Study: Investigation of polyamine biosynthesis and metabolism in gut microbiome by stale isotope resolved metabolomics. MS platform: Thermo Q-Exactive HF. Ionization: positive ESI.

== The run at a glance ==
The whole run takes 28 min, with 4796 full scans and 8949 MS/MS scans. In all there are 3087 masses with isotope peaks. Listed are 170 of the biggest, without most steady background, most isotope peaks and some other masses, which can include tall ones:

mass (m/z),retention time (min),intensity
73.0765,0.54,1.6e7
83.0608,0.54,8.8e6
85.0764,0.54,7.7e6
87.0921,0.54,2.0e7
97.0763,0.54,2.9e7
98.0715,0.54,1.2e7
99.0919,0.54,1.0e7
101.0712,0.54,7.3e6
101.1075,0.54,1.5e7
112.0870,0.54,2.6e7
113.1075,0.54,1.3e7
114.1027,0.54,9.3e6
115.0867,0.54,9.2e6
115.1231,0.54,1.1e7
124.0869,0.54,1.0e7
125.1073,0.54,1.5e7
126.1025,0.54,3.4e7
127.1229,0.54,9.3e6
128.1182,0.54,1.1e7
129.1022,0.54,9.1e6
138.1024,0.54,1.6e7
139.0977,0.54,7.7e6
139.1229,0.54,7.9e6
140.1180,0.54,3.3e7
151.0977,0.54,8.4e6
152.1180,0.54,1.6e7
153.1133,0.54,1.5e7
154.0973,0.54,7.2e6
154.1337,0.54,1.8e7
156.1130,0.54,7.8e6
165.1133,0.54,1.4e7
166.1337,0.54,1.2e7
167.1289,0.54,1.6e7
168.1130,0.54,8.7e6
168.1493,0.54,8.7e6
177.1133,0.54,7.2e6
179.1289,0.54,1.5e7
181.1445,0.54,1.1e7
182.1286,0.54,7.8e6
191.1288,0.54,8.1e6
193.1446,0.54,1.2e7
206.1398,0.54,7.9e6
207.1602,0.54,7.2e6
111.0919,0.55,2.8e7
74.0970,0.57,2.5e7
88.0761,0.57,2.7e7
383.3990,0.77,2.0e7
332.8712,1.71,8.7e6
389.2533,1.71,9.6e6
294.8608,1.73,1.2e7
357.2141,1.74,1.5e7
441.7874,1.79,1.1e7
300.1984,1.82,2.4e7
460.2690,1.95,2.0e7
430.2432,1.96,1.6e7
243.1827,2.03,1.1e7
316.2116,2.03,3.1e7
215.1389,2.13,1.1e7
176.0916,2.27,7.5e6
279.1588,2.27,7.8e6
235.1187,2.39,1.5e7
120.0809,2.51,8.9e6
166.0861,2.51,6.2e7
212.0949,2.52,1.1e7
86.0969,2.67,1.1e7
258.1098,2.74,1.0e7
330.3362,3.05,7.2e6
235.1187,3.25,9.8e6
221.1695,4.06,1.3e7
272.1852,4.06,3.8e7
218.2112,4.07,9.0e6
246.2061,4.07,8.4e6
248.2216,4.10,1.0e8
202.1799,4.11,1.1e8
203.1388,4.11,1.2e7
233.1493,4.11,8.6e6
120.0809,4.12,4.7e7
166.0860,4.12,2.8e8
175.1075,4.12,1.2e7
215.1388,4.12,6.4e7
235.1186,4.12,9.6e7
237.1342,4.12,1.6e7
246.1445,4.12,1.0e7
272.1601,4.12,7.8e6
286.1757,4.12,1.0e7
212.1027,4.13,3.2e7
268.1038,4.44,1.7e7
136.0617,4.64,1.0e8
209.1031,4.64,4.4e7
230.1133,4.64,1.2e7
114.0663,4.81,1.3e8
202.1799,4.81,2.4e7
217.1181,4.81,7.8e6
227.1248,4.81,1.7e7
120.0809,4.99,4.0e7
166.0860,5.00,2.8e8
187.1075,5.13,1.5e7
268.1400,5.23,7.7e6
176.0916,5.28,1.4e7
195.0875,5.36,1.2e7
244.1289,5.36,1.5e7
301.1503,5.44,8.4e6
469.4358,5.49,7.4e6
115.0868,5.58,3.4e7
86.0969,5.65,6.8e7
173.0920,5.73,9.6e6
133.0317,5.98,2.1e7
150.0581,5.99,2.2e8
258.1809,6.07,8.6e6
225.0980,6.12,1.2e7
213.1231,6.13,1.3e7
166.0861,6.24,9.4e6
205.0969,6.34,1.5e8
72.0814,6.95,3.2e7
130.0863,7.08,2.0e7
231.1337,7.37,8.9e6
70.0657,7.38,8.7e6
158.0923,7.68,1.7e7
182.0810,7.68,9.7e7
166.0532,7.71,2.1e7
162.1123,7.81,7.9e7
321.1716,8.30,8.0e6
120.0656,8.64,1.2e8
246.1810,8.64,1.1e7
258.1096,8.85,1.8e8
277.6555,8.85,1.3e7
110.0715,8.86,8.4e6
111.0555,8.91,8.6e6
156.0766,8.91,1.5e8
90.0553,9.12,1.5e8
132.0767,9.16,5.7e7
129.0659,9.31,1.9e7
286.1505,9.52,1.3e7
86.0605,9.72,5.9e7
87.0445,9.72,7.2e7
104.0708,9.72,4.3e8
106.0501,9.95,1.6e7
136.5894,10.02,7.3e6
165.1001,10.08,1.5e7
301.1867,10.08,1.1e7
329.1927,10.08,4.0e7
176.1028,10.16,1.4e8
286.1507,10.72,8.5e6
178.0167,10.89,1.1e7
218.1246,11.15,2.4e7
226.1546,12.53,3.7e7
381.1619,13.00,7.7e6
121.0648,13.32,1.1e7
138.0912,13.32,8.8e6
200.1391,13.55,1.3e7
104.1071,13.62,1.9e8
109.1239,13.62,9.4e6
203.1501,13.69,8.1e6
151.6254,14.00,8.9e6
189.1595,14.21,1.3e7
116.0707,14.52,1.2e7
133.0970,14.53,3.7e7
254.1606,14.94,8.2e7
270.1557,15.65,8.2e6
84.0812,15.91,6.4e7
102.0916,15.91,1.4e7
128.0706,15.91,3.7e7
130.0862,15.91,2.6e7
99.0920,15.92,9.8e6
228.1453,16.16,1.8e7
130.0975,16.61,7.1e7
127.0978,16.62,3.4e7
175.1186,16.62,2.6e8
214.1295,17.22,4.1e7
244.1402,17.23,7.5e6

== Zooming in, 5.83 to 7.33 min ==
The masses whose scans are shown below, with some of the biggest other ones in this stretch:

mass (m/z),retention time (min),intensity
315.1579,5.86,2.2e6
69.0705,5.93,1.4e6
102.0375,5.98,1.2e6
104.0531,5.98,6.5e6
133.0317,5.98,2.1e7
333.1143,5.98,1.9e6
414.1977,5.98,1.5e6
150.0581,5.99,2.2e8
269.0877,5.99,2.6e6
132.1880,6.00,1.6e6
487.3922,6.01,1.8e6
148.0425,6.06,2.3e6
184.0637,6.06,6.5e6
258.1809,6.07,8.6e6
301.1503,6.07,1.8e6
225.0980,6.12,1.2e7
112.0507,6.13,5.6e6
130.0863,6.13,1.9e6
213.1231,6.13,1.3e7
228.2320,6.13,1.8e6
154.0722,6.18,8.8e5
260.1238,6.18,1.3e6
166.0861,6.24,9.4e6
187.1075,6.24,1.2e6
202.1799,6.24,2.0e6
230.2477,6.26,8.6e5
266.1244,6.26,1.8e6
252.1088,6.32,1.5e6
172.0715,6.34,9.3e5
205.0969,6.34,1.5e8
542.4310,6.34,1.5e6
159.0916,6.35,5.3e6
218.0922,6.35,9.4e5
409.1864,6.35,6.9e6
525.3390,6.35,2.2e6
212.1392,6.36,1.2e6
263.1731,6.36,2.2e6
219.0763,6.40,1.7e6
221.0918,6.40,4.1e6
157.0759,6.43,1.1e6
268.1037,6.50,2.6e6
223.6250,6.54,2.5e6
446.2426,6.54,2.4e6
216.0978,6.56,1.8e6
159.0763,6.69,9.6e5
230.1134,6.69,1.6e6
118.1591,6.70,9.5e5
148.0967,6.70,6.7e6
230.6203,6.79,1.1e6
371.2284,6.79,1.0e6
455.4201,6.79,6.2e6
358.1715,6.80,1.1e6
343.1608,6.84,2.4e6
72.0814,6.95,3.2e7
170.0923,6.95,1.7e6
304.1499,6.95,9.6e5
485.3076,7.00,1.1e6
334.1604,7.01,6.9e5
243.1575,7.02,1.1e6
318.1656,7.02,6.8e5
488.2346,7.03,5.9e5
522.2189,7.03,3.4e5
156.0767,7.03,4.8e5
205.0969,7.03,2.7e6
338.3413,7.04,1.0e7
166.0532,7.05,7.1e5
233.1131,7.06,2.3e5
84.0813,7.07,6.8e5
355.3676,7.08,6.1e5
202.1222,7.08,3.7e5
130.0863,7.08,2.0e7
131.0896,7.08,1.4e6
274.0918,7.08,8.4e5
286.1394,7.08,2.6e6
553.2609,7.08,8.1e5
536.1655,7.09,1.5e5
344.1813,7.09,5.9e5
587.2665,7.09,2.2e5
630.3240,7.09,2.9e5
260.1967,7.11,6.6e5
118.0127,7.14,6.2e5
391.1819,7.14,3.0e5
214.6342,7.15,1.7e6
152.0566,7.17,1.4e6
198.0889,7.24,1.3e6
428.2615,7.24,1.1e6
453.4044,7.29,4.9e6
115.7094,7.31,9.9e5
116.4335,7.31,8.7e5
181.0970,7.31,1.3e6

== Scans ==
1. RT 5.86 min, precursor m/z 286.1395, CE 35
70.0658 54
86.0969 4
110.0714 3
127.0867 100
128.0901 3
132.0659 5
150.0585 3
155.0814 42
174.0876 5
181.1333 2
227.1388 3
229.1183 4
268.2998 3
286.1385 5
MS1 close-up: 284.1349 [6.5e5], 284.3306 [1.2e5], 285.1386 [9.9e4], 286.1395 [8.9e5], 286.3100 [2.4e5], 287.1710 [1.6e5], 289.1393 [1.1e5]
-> Tentatively Glycyl-prolyl-hydroxyproline, NCC(=O)N1CCCC1C(=O)N1CC(O)CC1C(=O)O or a related isomer (C12H19N3O5, [M+H]+). Likely class: Carboxylic acids and derivatives.
Assigned peaks: m/z 70.0658 C4H8N+; m/z 86.0969 C5H12N+; m/z 127.0867 C6H11N2O+; m/z 132.0659 C5H10NO3+; m/z 155.0814 C7H11N2O2+; m/z 174.0876 C6H12N3O3+; m/z 229.1183 C10H17N2O4+ (loss of C2H3NO); m/z 286.1385 C12H20N3O5+ precursor

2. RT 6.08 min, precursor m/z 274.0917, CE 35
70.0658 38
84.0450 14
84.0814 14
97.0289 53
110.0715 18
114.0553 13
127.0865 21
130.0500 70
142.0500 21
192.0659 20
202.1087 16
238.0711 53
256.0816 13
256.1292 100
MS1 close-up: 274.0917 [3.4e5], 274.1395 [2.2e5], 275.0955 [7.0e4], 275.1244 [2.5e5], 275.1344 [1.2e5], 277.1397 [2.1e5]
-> Ion formula probably C10H13N5NaO3+. This ion alone may not settle the call.
Assigned peaks: m/z 70.0658 C4H8N+; m/z 84.0450 C4H6NO+; m/z 84.0814 C5H10N+; m/z 97.0289 C5H5O2+; m/z 110.0715 C5H8N3+; m/z 114.0553 C5H8NO2+; m/z 127.0865 C6H11N2O+; m/z 130.0500 C5H8NO3+; m/z 142.0500 C6H8NO3+; m/z 256.0816 C10H11N5NaO2+ (loss of H2O)

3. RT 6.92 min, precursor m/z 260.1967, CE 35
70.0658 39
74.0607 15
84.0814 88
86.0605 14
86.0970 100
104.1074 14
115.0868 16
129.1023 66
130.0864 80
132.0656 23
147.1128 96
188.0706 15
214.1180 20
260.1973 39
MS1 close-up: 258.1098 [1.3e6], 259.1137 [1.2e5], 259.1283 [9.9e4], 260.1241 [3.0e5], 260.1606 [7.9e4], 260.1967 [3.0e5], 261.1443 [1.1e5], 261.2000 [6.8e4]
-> C12H26N3O3+; most likely C12H25N3O3 as [M+H]+. No structure assigned. Likely class: Carboxylic acids and derivatives. The spectrum may be mixed.
Assigned peaks: m/z 70.0658 C4H8N+; m/z 74.0607 C3H8NO+; m/z 84.0814 C5H10N+; m/z 86.0605 C4H8NO+; m/z 86.0970 C5H12N+; m/z 104.1074 C5H14NO+; m/z 115.0868 C5H11N2O+; m/z 129.1023 C6H13N2O+; m/z 130.0864 C6H12NO2+; m/z 132.0656 C5H10NO3+; m/z 147.1128 C6H15N2O2+; m/z 260.1973 C12H26N3O3+ precursor
Chance of each structure for C12H25N3O3 [M+H]+: isoleucyl-lysine, CCC(C)C(N)C(=O)NC(CCCCN)C(=O)O, p=20%; leucyllysine, CC(C)CC(N)C(=O)NC(CCCCN)C(=O)O, p=12%; not listed, p=68%

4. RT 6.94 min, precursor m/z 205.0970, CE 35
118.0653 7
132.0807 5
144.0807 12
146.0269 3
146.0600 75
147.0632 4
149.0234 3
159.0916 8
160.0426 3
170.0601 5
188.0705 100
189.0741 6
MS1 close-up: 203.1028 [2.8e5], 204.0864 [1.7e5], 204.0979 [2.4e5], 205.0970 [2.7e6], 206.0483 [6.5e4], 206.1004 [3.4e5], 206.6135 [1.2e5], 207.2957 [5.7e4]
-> [M+H]+, C11H12N2O2, NC(Cc1c[nH]c2ccccc12)C(=O)O, Tryptophan [level 2] Could also be O=C(O)CNCc1c[nH]c2ccccc12. Compound class: Organoheterocyclic compounds > Indoles and derivatives.
Assigned peaks: m/z 118.0653 C8H8N+ (loss of C3H5NO2); m/z 132.0807 C9H10N+ (loss of C2H3NO2); m/z 144.0807 C10H10N+ (loss of CH3NO2); m/z 146.0600 C9H8NO+ (loss of C2H5NO); m/z 159.0916 C10H11N2+ (loss of CH2O2); m/z 170.0601 C11H8NO+ (loss of H2O + NH3); m/z 188.0705 C11H10NO2+ (loss of NH3)

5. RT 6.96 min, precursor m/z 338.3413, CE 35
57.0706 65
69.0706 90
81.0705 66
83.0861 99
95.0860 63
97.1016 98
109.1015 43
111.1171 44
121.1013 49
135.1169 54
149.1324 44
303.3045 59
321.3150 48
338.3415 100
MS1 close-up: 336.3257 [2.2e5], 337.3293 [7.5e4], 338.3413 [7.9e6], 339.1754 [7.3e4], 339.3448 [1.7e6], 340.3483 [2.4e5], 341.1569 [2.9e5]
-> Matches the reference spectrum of FA 22:1 amide: C22H43NO, ion [M+H]+. (fatty acid amide).
Assigned peaks: m/z 57.0706 C4H9+; m/z 69.0706 C5H9+; m/z 81.0705 C6H9+; m/z 83.0861 C6H11+; m/z 95.0860 C7H11+; m/z 97.1016 C7H13+; m/z 109.1015 C8H13+; m/z 111.1171 C8H15+; m/z 121.1013 C9H13+; m/z 135.1169 C10H15+; m/z 149.1324 C11H17+; m/z 303.3045 C22H39+ (loss of H2O + NH3); m/z 321.3150 C22H41O+ (loss of NH3); m/z 338.3415 C22H44NO+ precursor

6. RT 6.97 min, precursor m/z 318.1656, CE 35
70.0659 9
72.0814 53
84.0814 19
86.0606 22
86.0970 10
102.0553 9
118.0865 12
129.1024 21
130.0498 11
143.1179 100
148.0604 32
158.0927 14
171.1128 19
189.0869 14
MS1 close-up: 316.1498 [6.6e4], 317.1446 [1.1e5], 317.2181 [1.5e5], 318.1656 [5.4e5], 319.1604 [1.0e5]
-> C13H24N3O6+; most likely C13H23N3O6 as [M+H]+. No structure assigned. Likely class: Polypeptides.
Assigned peaks: m/z 70.0659 C4H8N+; m/z 72.0814 C4H10N+; m/z 84.0814 C5H10N+; m/z 86.0606 C4H8NO+; m/z 86.0970 C5H12N+; m/z 102.0553 C4H8NO2+; m/z 118.0865 C5H12NO2+; m/z 129.1024 C6H13N2O+; m/z 130.0498 C5H8NO3+; m/z 143.1179 C7H15N2O+; m/z 148.0604 C5H10NO4+; m/z 158.0927 C6H12N3O2+; m/z 171.1128 C8H15N2O2+; m/z 189.0869 C7H13N2O4+
Chance of each structure for C13H23N3O6 [M+H]+: Ala-Val-Glu, CC(N)C(=O)NC(C(=O)NC(CCC(=O)O)C(=O)O)C(C)C, p=11%; not listed, p=89%

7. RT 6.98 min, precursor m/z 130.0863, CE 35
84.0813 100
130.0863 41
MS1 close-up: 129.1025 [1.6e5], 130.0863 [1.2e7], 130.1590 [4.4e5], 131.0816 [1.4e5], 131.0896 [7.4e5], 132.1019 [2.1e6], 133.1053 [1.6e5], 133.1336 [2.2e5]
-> The ion is C6H12NO2+. Likely class: Carboxylic acids and derivatives. May be an in-source fragment.
Assigned peaks: m/z 84.0813 C5H10N+ (loss of CH2O2); m/z 130.0863 C6H12NO2+ precursor

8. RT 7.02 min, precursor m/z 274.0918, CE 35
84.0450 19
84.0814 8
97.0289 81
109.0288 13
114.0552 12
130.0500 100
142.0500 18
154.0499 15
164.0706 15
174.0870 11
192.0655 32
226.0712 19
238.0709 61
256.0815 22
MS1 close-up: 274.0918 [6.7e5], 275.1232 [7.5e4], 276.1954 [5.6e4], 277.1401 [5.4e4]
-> The ion is C11H16NO7+. Likely class: Carboxylic acids and derivatives.
Assigned peaks: m/z 84.0450 C4H6NO+; m/z 84.0814 C5H10N+; m/z 97.0289 C5H5O2+; m/z 109.0288 C6H5O2+; m/z 114.0552 C5H8NO2+; m/z 130.0500 C5H8NO3+; m/z 142.0500 C6H8NO3+; m/z 154.0499 C7H8NO3+; m/z 164.0706 C9H10NO2+; m/z 192.0655 C10H10NO3+; m/z 226.0712 C10H12NO5+ (loss of CH4O2); m/z 238.0709 C11H12NO5+ (loss of 2 H2O); m/z 256.0815 C11H14NO6+ (loss of H2O)
Chance of each structure for C11H17NO8 [M+H-H2O]+: N-Fructosyl pyroglutamate, O=C(O)C1CCC(=O)N1CC1(O)OC(CO)C(O)C1O, p=12%; O=C(O)C1CCC(=O)N1CC1(O)OCC(O)C(O)C1O, p=7%; O=C(CN1C(=O)CCC1C(=O)O)C(O)C(O)C(O)CO, p=4%; not listed, p=77%

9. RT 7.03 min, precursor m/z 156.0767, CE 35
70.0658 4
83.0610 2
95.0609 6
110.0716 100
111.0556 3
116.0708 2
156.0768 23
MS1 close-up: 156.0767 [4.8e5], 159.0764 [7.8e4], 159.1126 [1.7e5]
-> The ion is C6H10N3O2+. Likely class: Carboxylic acids and derivatives.
Assigned peaks: m/z 70.0658 C4H8N+ (loss of C2H2N2O2); m/z 95.0609 C5H7N2+ (loss of CH3NO2); m/z 110.0716 C5H8N3+ (loss of CH2O2); m/z 156.0768 C6H10N3O2+ precursor

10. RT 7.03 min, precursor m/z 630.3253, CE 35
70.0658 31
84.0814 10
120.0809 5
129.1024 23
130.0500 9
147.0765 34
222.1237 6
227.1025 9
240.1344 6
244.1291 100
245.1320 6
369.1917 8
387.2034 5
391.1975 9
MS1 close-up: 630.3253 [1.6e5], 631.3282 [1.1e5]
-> C30H44N7O8+; most likely C30H43N7O8 as [M+H]+. No structure assigned. Likely class: Polypeptides.
Assigned peaks: m/z 70.0658 C4H8N+; m/z 84.0814 C5H10N+; m/z 120.0809 C8H10N+; m/z 129.1024 C6H13N2O+; m/z 130.0500 C5H8NO3+; m/z 147.0765 C5H11N2O3+; m/z 222.1237 C11H16N3O2+; m/z 227.1025 C10H15N2O4+; m/z 240.1344 C11H18N3O3+; m/z 244.1291 C10H18N3O4+; m/z 391.1975 C19H27N4O5+
Chance of each structure for C30H43N7O8 [M+H]+: NCCCCC(NC(=O)C1CCC(=O)N1)C(=O)NC(Cc1ccccc1)C(=O)N1CCCC1C(=O)NC(CCC(N)=O)C(=O)O (in silico), p=23%; not listed, p=77%

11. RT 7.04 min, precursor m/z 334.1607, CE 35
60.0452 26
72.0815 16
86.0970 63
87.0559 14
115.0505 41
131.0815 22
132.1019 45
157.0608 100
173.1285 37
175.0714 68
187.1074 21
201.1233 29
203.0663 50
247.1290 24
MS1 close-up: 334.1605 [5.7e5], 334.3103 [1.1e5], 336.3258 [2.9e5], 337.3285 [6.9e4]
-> Tentatively Leu-Asp-Ser, CC(C)CC(N)C(=O)NC(CC(=O)O)C(=O)NC(CO)C(=O)O or a related isomer (C13H23N3O7, [M+H]+). Likely class: Polypeptides.
Assigned peaks: m/z 60.0452 C2H6NO+; m/z 72.0815 C4H10N+; m/z 86.0970 C5H12N+; m/z 87.0559 C3H7N2O+; m/z 115.0505 C4H7N2O2+; m/z 131.0815 C5H11N2O2+; m/z 132.1019 C6H14NO2+; m/z 157.0608 C6H9N2O3+; m/z 173.1285 C8H17N2O2+; m/z 175.0714 C6H11N2O4+; m/z 187.1074 C8H15N2O3+; m/z 201.1233 C9H17N2O3+; m/z 203.0663 C7H11N2O5+; m/z 247.1290 C10H19N2O5+ (loss of C3H5NO2)

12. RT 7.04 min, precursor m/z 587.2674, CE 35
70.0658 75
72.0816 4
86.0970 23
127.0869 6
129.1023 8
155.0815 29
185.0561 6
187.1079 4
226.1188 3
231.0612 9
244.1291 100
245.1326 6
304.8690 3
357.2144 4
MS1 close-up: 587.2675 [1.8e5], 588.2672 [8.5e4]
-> Ion formula probably C24H39N6O11+.
Assigned peaks: m/z 70.0658 C4H8N+; m/z 86.0970 C5H12N+; m/z 127.0869 C6H11N2O+; m/z 129.1023 C6H13N2O+; m/z 155.0815 C7H11N2O2+; m/z 185.0561 C7H9N2O4+; m/z 187.1079 C8H15N2O3+; m/z 231.0612 C8H11N2O6+; m/z 244.1291 C10H18N3O4+

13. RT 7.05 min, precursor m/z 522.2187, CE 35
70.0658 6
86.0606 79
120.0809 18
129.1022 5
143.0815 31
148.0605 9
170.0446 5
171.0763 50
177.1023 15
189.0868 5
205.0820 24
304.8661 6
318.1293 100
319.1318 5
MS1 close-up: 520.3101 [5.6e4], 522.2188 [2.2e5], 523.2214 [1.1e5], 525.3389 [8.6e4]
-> C23H32N5O9+; most likely C23H31N5O9 as [M+H]+. No structure assigned. Likely class: Carboxylic acids and derivatives.
Assigned peaks: m/z 70.0658 C4H8N+; m/z 86.0606 C4H8NO+; m/z 120.0809 C8H10N+; m/z 129.1022 C6H13N2O+; m/z 143.0815 C6H11N2O2+; m/z 148.0605 C5H10NO4+; m/z 170.0446 C7H8NO4+; m/z 171.0763 C7H11N2O3+; m/z 177.1023 C10H13N2O+; m/z 189.0868 C7H13N2O4+; m/z 205.0820 C7H13N2O5+; m/z 318.1293 C12H20N3O7+
Chance of each structure for C23H31N5O9 [M+H]+: NCC(=O)NC(Cc1ccccc1)C(=O)N1CC(O)CC1C(=O)NCC(=O)NC(CCC(=O)O)C(=O)O (in silico), p=20%; not listed, p=80%

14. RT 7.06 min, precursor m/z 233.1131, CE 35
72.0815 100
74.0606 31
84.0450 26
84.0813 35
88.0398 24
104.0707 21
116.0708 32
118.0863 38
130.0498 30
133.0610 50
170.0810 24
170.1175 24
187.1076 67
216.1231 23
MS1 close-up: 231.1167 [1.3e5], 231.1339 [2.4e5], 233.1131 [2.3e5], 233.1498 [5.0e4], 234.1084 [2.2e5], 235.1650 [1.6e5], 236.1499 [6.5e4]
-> C9H17N2O5+; most likely C9H16N2O5 as [M+H]+. No structure assigned. Likely class: Carboxylic acids and derivatives.
Assigned peaks: m/z 72.0815 C4H10N+; m/z 74.0606 C3H8NO+; m/z 84.0450 C4H6NO+; m/z 84.0813 C5H10N+; m/z 88.0398 C3H6NO2+; m/z 104.0707 C4H10NO2+; m/z 116.0708 C5H10NO2+; m/z 118.0863 C5H12NO2+; m/z 130.0498 C5H8NO3+; m/z 133.0610 C4H9N2O3+; m/z 170.0810 C8H12NO3+ (loss of CH5NO2); m/z 187.1076 C8H15N2O3+ (loss of CH2O2)

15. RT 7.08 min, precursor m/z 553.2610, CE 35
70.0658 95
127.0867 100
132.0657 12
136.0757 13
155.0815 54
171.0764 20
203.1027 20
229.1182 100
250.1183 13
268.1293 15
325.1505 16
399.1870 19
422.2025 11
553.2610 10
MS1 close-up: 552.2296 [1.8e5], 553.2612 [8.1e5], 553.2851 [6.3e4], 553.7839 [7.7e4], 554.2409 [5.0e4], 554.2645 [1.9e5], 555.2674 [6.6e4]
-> Tentatively NCC(=O)N1CCCC1C(=O)N1CC(O)CC1C(=O)NCC(=O)N1CCCC1C(=O)N1CC(O)CC1C(=O)O or a related isomer (C24H36N6O9, [M+H]+). Likely class: Carboxylic acids and derivatives.
Assigned peaks: m/z 70.0658 C4H8N+; m/z 127.0867 C6H11N2O+; m/z 132.0657 C5H10NO3+; m/z 136.0757 C8H10NO+; m/z 155.0815 C7H11N2O2+; m/z 171.0764 C7H11N2O3+; m/z 203.1027 C8H15N2O4+; m/z 229.1182 C10H17N2O4+; m/z 268.1293 C12H18N3O4+; m/z 399.1870 C17H27N4O7+; m/z 422.2025 C16H30N4O9+•; m/z 553.2610 C24H37N6O9+ precursor
Chance of each structure for C24H36N6O9 [M+H]+: NCC(=O)N1CCCC1C(=O)N1CC(O)CC1C(=O)NCC(=O)N1CCCC1C(=O)N1CC(O)CC1C(=O)O, p=37%; not listed, p=63%

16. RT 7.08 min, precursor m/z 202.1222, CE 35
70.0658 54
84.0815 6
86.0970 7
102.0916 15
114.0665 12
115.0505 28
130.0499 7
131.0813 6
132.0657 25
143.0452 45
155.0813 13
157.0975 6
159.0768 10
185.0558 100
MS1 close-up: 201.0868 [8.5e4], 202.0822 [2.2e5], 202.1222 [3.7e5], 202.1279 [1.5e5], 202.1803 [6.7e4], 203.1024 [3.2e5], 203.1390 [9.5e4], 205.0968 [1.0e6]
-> Small ions: 102.0916 C5H12NO+, 86.0970 C5H12N+, 84.0815 C5H10N+, 70.0658 C4H8N+. Often a marker: 70.0658 (proline immonium); isomers are possible. The spectrum may be mixed.

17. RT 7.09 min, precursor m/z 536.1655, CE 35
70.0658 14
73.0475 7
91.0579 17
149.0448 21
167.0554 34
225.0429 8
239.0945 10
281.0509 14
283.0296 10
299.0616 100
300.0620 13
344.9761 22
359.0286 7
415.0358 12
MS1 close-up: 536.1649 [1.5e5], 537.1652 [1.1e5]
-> Small ions: 149.0448 C5H9O5+, 70.0658 C4H8N+.

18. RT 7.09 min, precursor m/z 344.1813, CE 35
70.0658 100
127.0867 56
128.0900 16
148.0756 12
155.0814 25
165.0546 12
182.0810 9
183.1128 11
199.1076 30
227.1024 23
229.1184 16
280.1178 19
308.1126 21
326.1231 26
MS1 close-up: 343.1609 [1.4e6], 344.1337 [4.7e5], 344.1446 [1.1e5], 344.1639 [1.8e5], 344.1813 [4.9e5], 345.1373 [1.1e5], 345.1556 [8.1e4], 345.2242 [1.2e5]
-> C15H26N3O6+; most likely C15H25N3O6 as [M+H]+. No structure assigned.
Assigned peaks: m/z 70.0658 C4H8N+; m/z 127.0867 C6H11N2O+; m/z 148.0756 C9H10NO+; m/z 155.0814 C7H11N2O2+; m/z 165.0546 C9H9O3+; m/z 182.0810 C9H12NO3+; m/z 183.1128 C9H15N2O2+; m/z 199.1076 C9H15N2O3+; m/z 227.1024 C10H15N2O4+; m/z 229.1184 C10H17N2O4+; m/z 280.1178 C14H18NO5+

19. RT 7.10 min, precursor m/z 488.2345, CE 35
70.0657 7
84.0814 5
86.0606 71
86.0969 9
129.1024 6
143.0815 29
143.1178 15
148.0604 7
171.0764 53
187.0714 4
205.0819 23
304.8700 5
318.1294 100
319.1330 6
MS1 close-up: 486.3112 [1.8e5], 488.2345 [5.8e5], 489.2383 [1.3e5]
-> Tentatively CC(C)CC(NC(=O)CN)C(=O)N1CC(O)CC1C(=O)NCC(=O)NC(CCC(=O)O)C(=O)O or a related isomer (C20H33N5O9, [M+H]+).
Assigned peaks: m/z 70.0657 C4H8N+; m/z 84.0814 C5H10N+; m/z 86.0606 C4H8NO+; m/z 86.0969 C5H12N+; m/z 129.1024 C6H13N2O+; m/z 143.0815 C6H11N2O2+; m/z 143.1178 C7H15N2O+; m/z 148.0604 C5H10NO4+; m/z 171.0764 C7H11N2O3+; m/z 187.0714 C7H11N2O4+; m/z 205.0819 C7H13N2O5+; m/z 318.1294 C12H20N3O7+
Chance of each structure for C20H33N5O9 [M+H]+: CC(C)CC(NC(=O)CN)C(=O)N1CC(O)CC1C(=O)NCC(=O)NC(CCC(=O)O)C(=O)O, p=41%; CCC(C)C(NC(=O)CN)C(=O)N1CC(O)CC1C(=O)NCC(=O)NC(CCC(=O)O)C(=O)O (in silico), p=4%; not listed, p=55%

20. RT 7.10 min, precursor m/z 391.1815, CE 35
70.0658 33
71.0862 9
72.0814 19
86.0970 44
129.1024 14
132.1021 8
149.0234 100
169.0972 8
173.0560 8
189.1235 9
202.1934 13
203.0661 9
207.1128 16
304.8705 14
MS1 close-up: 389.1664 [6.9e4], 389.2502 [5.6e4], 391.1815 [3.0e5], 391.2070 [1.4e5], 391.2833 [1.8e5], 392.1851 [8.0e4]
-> C15H27N4O8+; most likely C15H26N4O8 as [M+H]+. No structure assigned. The spectrum may be mixed.
Assigned peaks: m/z 70.0658 C4H8N+; m/z 71.0862 C5H11+; m/z 72.0814 C4H10N+; m/z 86.0970 C5H12N+; m/z 129.1024 C6H13N2O+; m/z 132.1021 C6H14NO2+; m/z 149.0234 C8H5O3+; m/z 169.0972 C8H13N2O2+; m/z 173.0560 C6H9N2O4+; m/z 189.1235 C8H17N2O3+; m/z 203.0661 C7H11N2O5+; m/z 207.1128 C11H15N2O2+
Chance of each structure for C15H26N4O8 [M+H]+: CCC(C)C(NC(=O)CNC(=O)C(CC(=O)O)NC(=O)C(N)CO)C(=O)O (in silico), p=7%; CC(C)CC(NC(=O)CNC(=O)C(CC(=O)O)NC(=O)C(N)CO)C(=O)O (in silico), p=3%; not listed, p=90%

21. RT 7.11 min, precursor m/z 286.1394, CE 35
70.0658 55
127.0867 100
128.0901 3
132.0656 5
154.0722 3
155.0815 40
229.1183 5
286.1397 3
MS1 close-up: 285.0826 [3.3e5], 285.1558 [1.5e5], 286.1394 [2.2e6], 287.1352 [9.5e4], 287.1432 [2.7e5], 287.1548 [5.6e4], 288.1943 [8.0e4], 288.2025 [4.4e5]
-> Tentatively Glycyl-prolyl-hydroxyproline, NCC(=O)N1CCCC1C(=O)N1CC(O)CC1C(=O)O or a related isomer (C12H19N3O5, [M+H]+). Likely class: Carboxylic acids and derivatives.
Assigned peaks: m/z 70.0658 C4H8N+; m/z 127.0867 C6H11N2O+; m/z 132.0656 C5H10NO3+; m/z 155.0815 C7H11N2O2+; m/z 229.1183 C10H17N2O4+ (loss of C2H3NO); m/z 286.1397 C12H20N3O5+ precursor

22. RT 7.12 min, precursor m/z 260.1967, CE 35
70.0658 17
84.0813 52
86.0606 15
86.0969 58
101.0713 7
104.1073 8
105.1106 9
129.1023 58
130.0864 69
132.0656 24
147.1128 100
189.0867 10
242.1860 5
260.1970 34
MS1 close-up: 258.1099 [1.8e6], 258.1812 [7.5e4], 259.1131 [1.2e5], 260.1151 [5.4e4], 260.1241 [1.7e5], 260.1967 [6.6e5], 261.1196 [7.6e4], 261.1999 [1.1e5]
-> The ion is C12H26N3O3+. Likely class: Carboxylic acids and derivatives.
Assigned peaks: m/z 70.0658 C4H8N+; m/z 84.0813 C5H10N+; m/z 86.0606 C4H8NO+; m/z 86.0969 C5H12N+; m/z 101.0713 C4H9N2O+; m/z 104.1073 C5H14NO+; m/z 129.1023 C6H13N2O+; m/z 130.0864 C6H12NO2+; m/z 132.0656 C5H10NO3+; m/z 147.1128 C6H15N2O2+; m/z 242.1860 C12H24N3O2+ (loss of H2O); m/z 260.1970 C12H26N3O3+ precursor

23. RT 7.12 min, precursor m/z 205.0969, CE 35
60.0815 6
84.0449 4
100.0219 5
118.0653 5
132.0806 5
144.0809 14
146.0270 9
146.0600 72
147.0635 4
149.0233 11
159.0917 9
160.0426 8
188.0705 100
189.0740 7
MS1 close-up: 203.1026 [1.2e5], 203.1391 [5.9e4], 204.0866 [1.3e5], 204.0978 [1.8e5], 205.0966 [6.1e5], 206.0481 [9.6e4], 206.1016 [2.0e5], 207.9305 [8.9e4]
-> C11H12N2O2, [M+H]+: Tryptophan or an isomer (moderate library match). NC(Cc1c[nH]c2ccccc12)C(=O)O Ambiguous: O=C(O)CNCc1c[nH]c2ccccc12 fits too. Belongs to Indoles and derivatives.
Assigned peaks: m/z 118.0653 C8H8N+ (loss of C3H5NO2); m/z 132.0806 C9H10N+ (loss of C2H3NO2); m/z 144.0809 C10H10N+ (loss of CH3NO2); m/z 146.0600 C9H8NO+ (loss of C2H5NO); m/z 159.0917 C10H11N2+ (loss of CH2O2); m/z 188.0705 C11H10NO2+ (loss of NH3)

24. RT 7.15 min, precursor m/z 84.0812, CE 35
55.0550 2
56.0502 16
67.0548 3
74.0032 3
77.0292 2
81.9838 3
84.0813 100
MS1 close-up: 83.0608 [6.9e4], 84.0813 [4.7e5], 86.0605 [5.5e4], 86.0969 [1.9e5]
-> Mass differences fit NH3 to 67.0548, C2H4 to 56.0502. Small ions: 67.0548 C5H7+, 56.0502 C3H6N+, 55.0550 C4H7+.

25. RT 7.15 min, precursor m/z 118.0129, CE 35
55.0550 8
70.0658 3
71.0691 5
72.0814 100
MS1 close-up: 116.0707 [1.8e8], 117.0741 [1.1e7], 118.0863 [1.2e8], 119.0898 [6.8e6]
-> No annotation. The spectrum may be mixed.

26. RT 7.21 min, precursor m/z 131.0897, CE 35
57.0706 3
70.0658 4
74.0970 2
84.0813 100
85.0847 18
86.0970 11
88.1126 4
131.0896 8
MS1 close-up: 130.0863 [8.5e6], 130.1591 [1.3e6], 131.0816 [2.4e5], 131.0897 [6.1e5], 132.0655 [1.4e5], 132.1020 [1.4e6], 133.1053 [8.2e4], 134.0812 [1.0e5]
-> C6H12NO2+; most likely C6H11NO2 as [M+H]+. No structure assigned. The selected precursor is its M+1 isotope peak.

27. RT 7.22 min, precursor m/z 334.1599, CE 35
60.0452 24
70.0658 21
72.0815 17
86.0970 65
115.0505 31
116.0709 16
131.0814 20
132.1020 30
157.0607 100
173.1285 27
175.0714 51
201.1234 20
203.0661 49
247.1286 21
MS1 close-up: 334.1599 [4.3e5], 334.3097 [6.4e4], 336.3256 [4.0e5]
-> Tentatively Leu-Asp-Ser, CC(C)CC(N)C(=O)NC(CC(=O)O)C(=O)NC(CO)C(=O)O or a related isomer (C13H23N3O7, [M+H]+). Likely class: Polypeptides.
Assigned peaks: m/z 60.0452 C2H6NO+; m/z 70.0658 C4H8N+; m/z 72.0815 C4H10N+; m/z 86.0970 C5H12N+; m/z 115.0505 C4H7N2O2+; m/z 116.0709 C5H10NO2+; m/z 131.0814 C5H11N2O2+; m/z 132.1020 C6H14NO2+; m/z 157.0607 C6H9N2O3+; m/z 173.1285 C8H17N2O2+; m/z 175.0714 C6H11N2O4+; m/z 201.1234 C9H17N2O3+; m/z 203.0661 C7H11N2O5+; m/z 247.1286 C10H19N2O5+ (loss of C3H5NO2)

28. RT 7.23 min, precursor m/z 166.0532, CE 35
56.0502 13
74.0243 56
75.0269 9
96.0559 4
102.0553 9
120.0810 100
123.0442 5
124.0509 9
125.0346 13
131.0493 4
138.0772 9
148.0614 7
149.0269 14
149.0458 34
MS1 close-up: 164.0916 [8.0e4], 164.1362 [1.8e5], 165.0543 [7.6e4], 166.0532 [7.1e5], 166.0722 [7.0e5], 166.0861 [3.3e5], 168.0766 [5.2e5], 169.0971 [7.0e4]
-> The ion is C5H12NO3S+. The spectrum may be mixed.

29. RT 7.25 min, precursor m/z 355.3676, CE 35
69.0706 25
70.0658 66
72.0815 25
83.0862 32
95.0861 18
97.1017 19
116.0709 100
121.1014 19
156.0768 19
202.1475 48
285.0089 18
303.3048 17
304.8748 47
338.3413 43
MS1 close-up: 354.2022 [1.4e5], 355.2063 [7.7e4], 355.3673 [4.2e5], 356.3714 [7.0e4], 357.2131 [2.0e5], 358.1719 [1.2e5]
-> Ion formula probably C22H47N2O+. Much of the strong signal is not assigned to this ion.

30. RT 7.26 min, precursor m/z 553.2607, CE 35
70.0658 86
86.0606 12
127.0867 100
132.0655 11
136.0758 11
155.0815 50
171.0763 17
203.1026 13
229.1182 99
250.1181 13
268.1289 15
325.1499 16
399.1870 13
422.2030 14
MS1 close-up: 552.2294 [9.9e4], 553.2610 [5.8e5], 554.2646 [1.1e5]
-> Tentatively NCC(=O)N1CCCC1C(=O)N1CC(O)CC1C(=O)NCC(=O)N1CCCC1C(=O)N1CC(O)CC1C(=O)O or a related isomer (C24H36N6O9, [M+H]+). Likely class: Carboxylic acids and derivatives.
Assigned peaks: m/z 70.0658 C4H8N+; m/z 86.0606 C4H8NO+; m/z 127.0867 C6H11N2O+; m/z 132.0655 C5H10NO3+; m/z 136.0758 C8H10NO+; m/z 155.0815 C7H11N2O2+; m/z 171.0763 C7H11N2O3+; m/z 203.1026 C8H15N2O4+; m/z 229.1182 C10H17N2O4+; m/z 250.1181 C10H14N6O2+•; m/z 268.1289 C12H18N3O4+; m/z 325.1499 C13H25O9+; m/z 399.1870 C17H27N4O7+; m/z 422.2030 C19H28N5O6+

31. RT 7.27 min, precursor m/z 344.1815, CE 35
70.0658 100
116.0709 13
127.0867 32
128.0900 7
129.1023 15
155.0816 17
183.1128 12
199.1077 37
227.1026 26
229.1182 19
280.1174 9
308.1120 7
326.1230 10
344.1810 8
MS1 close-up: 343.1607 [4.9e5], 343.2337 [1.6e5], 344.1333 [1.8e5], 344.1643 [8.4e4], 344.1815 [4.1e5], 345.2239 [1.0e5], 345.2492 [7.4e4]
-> C15H26N3O6+; most likely C15H25N3O6 as [M+H]+. No structure assigned. A better scan would help confirm this.
Assigned peaks: m/z 70.0658 C4H8N+; m/z 116.0709 C5H10NO2+; m/z 127.0867 C6H11N2O+; m/z 129.1023 C6H13N2O+; m/z 155.0816 C7H11N2O2+; m/z 183.1128 C9H15N2O2+; m/z 199.1077 C9H15N2O3+; m/z 227.1026 C10H15N2O4+; m/z 229.1182 C10H17N2O4+; m/z 344.1810 C15H26N3O6+ precursor

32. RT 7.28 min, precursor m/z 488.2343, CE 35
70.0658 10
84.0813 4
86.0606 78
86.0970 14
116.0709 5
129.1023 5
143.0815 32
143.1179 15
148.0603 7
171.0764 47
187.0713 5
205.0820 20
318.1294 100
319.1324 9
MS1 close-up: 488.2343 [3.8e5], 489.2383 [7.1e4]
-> Tentatively CC(C)CC(NC(=O)CN)C(=O)N1CC(O)CC1C(=O)NCC(=O)NC(CCC(=O)O)C(=O)O or a related isomer (C20H33N5O9, [M+H]+).
Assigned peaks: m/z 70.0658 C4H8N+; m/z 84.0813 C5H10N+; m/z 86.0606 C4H8NO+; m/z 86.0970 C5H12N+; m/z 116.0709 C5H10NO2+; m/z 129.1023 C6H13N2O+; m/z 143.0815 C6H11N2O2+; m/z 143.1179 C7H15N2O+; m/z 148.0603 C5H10NO4+; m/z 171.0764 C7H11N2O3+; m/z 187.0713 C7H11N2O4+; m/z 205.0820 C7H13N2O5+; m/z 318.1294 C12H20N3O7+
Chance of each structure for C20H33N5O9 [M+H]+: CC(C)CC(NC(=O)CN)C(=O)N1CC(O)CC1C(=O)NCC(=O)NC(CCC(=O)O)C(=O)O, p=41%; CCC(C)C(NC(=O)CN)C(=O)N1CC(O)CC1C(=O)NCC(=O)NC(CCC(=O)O)C(=O)O (in silico), p=4%; not listed, p=55%

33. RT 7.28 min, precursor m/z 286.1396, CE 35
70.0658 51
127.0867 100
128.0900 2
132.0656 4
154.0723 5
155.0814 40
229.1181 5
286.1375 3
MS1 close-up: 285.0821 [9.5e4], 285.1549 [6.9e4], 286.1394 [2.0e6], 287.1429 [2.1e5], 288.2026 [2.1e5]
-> Tentatively Glycyl-prolyl-hydroxyproline, NCC(=O)N1CCCC1C(=O)N1CC(O)CC1C(=O)O or a related isomer (C12H19N3O5, [M+H]+). Likely class: Carboxylic acids and derivatives.
Assigned peaks: m/z 70.0658 C4H8N+; m/z 127.0867 C6H11N2O+; m/z 132.0656 C5H10NO3+; m/z 154.0723 C4H12NO5+; m/z 155.0814 C7H11N2O2+; m/z 229.1181 C10H17N2O4+ (loss of C2H3NO); m/z 286.1375 C12H20N3O5+ precursor

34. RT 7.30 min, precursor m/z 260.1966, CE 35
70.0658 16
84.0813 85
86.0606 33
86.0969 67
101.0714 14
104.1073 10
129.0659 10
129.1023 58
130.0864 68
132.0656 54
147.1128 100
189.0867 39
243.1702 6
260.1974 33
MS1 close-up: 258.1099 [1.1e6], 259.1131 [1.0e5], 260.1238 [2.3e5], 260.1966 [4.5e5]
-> C12H26N3O3+; most likely C12H25N3O3 as [M+H]+. No structure assigned. Likely class: Carboxylic acids and derivatives.
Assigned peaks: m/z 70.0658 C4H8N+; m/z 84.0813 C5H10N+; m/z 86.0606 C4H8NO+; m/z 86.0969 C5H12N+; m/z 101.0714 C4H9N2O+; m/z 104.1073 C5H14NO+; m/z 129.0659 C5H9N2O2+; m/z 129.1023 C6H13N2O+; m/z 130.0864 C6H12NO2+; m/z 132.0656 C5H10NO3+; m/z 147.1128 C6H15N2O2+; m/z 243.1702 C12H23N2O3+ (loss of NH3); m/z 260.1974 C12H26N3O3+ precursor
Chance of each structure for C12H25N3O3 [M+H]+: isoleucyl-lysine, CCC(C)C(N)C(=O)NC(CCCCN)C(=O)O, p=20%; leucyllysine, CC(C)CC(N)C(=O)NC(CCCCN)C(=O)O, p=12%; not listed, p=68%

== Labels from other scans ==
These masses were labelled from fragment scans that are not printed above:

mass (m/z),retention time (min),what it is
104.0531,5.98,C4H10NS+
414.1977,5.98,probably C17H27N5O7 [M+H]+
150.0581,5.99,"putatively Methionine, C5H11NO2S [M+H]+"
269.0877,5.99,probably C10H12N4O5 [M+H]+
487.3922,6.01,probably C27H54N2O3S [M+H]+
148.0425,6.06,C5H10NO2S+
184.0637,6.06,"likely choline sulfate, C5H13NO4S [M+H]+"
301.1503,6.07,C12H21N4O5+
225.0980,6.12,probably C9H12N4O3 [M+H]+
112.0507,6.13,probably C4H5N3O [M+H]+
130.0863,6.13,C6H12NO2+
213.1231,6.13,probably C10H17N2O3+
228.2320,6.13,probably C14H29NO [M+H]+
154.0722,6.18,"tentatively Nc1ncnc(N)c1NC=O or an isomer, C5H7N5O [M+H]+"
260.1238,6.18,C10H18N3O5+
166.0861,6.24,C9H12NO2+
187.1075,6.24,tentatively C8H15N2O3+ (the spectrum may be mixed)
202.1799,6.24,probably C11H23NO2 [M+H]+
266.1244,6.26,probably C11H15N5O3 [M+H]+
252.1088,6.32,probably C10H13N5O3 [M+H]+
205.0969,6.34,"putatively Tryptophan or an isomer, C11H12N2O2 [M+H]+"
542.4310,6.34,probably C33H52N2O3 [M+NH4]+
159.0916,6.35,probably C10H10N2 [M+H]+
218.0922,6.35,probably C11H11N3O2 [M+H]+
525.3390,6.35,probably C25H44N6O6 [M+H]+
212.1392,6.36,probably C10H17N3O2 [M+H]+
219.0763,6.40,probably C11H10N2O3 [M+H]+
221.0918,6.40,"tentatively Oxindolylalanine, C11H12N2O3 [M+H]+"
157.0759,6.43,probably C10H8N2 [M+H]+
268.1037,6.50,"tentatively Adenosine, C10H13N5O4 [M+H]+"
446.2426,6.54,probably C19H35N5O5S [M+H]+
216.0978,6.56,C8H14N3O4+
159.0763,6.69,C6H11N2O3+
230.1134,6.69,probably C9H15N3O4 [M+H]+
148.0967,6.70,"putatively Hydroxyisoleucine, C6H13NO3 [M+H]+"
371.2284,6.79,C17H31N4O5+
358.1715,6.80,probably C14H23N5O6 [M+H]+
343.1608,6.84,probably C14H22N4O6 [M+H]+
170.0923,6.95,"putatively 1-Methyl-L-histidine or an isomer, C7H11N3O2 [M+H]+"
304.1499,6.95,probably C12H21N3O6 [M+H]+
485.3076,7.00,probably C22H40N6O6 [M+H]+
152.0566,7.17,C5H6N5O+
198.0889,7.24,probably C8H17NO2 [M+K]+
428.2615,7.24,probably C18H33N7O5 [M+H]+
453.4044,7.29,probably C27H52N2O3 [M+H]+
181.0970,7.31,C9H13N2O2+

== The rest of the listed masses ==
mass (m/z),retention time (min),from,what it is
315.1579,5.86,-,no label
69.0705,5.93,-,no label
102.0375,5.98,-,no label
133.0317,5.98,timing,probably [M+H-NH3]+ of the molecule that gives 150.0581 (putatively Methionine)
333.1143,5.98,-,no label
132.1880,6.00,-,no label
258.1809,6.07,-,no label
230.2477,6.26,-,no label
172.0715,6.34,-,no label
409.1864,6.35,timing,probably [2M+H]+ of the molecule that gives 205.0969 (putatively Tryptophan or an isomer)
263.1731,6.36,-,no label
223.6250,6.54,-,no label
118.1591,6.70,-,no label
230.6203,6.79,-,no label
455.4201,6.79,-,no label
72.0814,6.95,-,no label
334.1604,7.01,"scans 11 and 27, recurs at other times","tentatively Leu-Asp-Ser or an isomer, C13H23N3O7 [M+H]+ (perhaps background, or a peak's tail)"
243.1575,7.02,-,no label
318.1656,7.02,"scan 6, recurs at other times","probably C13H23N3O6 [M+H]+ (perhaps background, or a peak's tail)"
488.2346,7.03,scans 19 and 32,"tentatively CC(C)CC(NC(=O)CN)C(=O)N1CC(O)CC1C(=O)NCC(=O)NC(CCC(=O)O)C(=O)O or an isomer, C20H33N5O9 [M+H]+"
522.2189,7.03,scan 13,probably C23H31N5O9 [M+H]+
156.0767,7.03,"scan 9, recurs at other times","C6H10N3O2+ (perhaps background, or a peak's tail)"
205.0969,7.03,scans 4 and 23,"putatively Tryptophan or an isomer, C11H12N2O2 [M+H]+"
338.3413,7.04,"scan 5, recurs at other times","putatively FA 22:1 amide, C22H43NO [M+H]+, usually a lab contaminant (perhaps background, or a peak's tail)"
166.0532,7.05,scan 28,probably C5H12NO3S+ (the spectrum may be mixed)
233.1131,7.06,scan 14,probably C9H16N2O5 [M+H]+
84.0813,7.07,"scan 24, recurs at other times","no label (perhaps background, or a peak's tail)"
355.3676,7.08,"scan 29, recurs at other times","tentatively C22H47N2O+ (the spectrum may be mixed) (perhaps background, or a peak's tail)"
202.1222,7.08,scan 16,no label
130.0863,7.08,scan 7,C6H12NO2+
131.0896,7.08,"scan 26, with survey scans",probably an isotope peak of 130.0863
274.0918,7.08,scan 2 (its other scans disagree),tentatively C10H13N5NaO3+
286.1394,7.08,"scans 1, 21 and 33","tentatively Glycyl-prolyl-hydroxyproline or an isomer, C12H19N3O5 [M+H]+"
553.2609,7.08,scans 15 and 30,"tentatively NCC(=O)N1CCCC1C(=O)N1CC(O)CC1C(=O)NCC(=O)N1CCCC1C(=O)N1CC(O)CC1C(=O)O or an isomer, C24H36N6O9 [M+H]+"
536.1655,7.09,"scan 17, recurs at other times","no label (perhaps background, or a peak's tail)"
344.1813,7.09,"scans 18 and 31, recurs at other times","probably C15H25N3O6 [M+H]+ (perhaps background, or a peak's tail)"
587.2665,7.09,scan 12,tentatively C24H39N6O11+
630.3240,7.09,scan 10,probably C30H43N7O8 [M+H]+
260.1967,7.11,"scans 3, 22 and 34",probably C12H25N3O3 [M+H]+ (the spectrum may be mixed)
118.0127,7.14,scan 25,no label
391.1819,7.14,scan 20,probably C15H26N4O8 [M+H]+ (the spectrum may be mixed)
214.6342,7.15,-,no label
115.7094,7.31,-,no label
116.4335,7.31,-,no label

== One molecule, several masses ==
- At 5.99 min, 2 masses probably come from one molecule, putatively Methionine (C5H11NO2S): 150.0581 [M+H]+ and 133.0317 [M+H-NH3]+.
- At 6.34 min, 2 masses probably come from one molecule, putatively Tryptophan or an isomer (C11H12N2O2): 205.0969 [M+H]+ and 409.1864 [2M+H]+.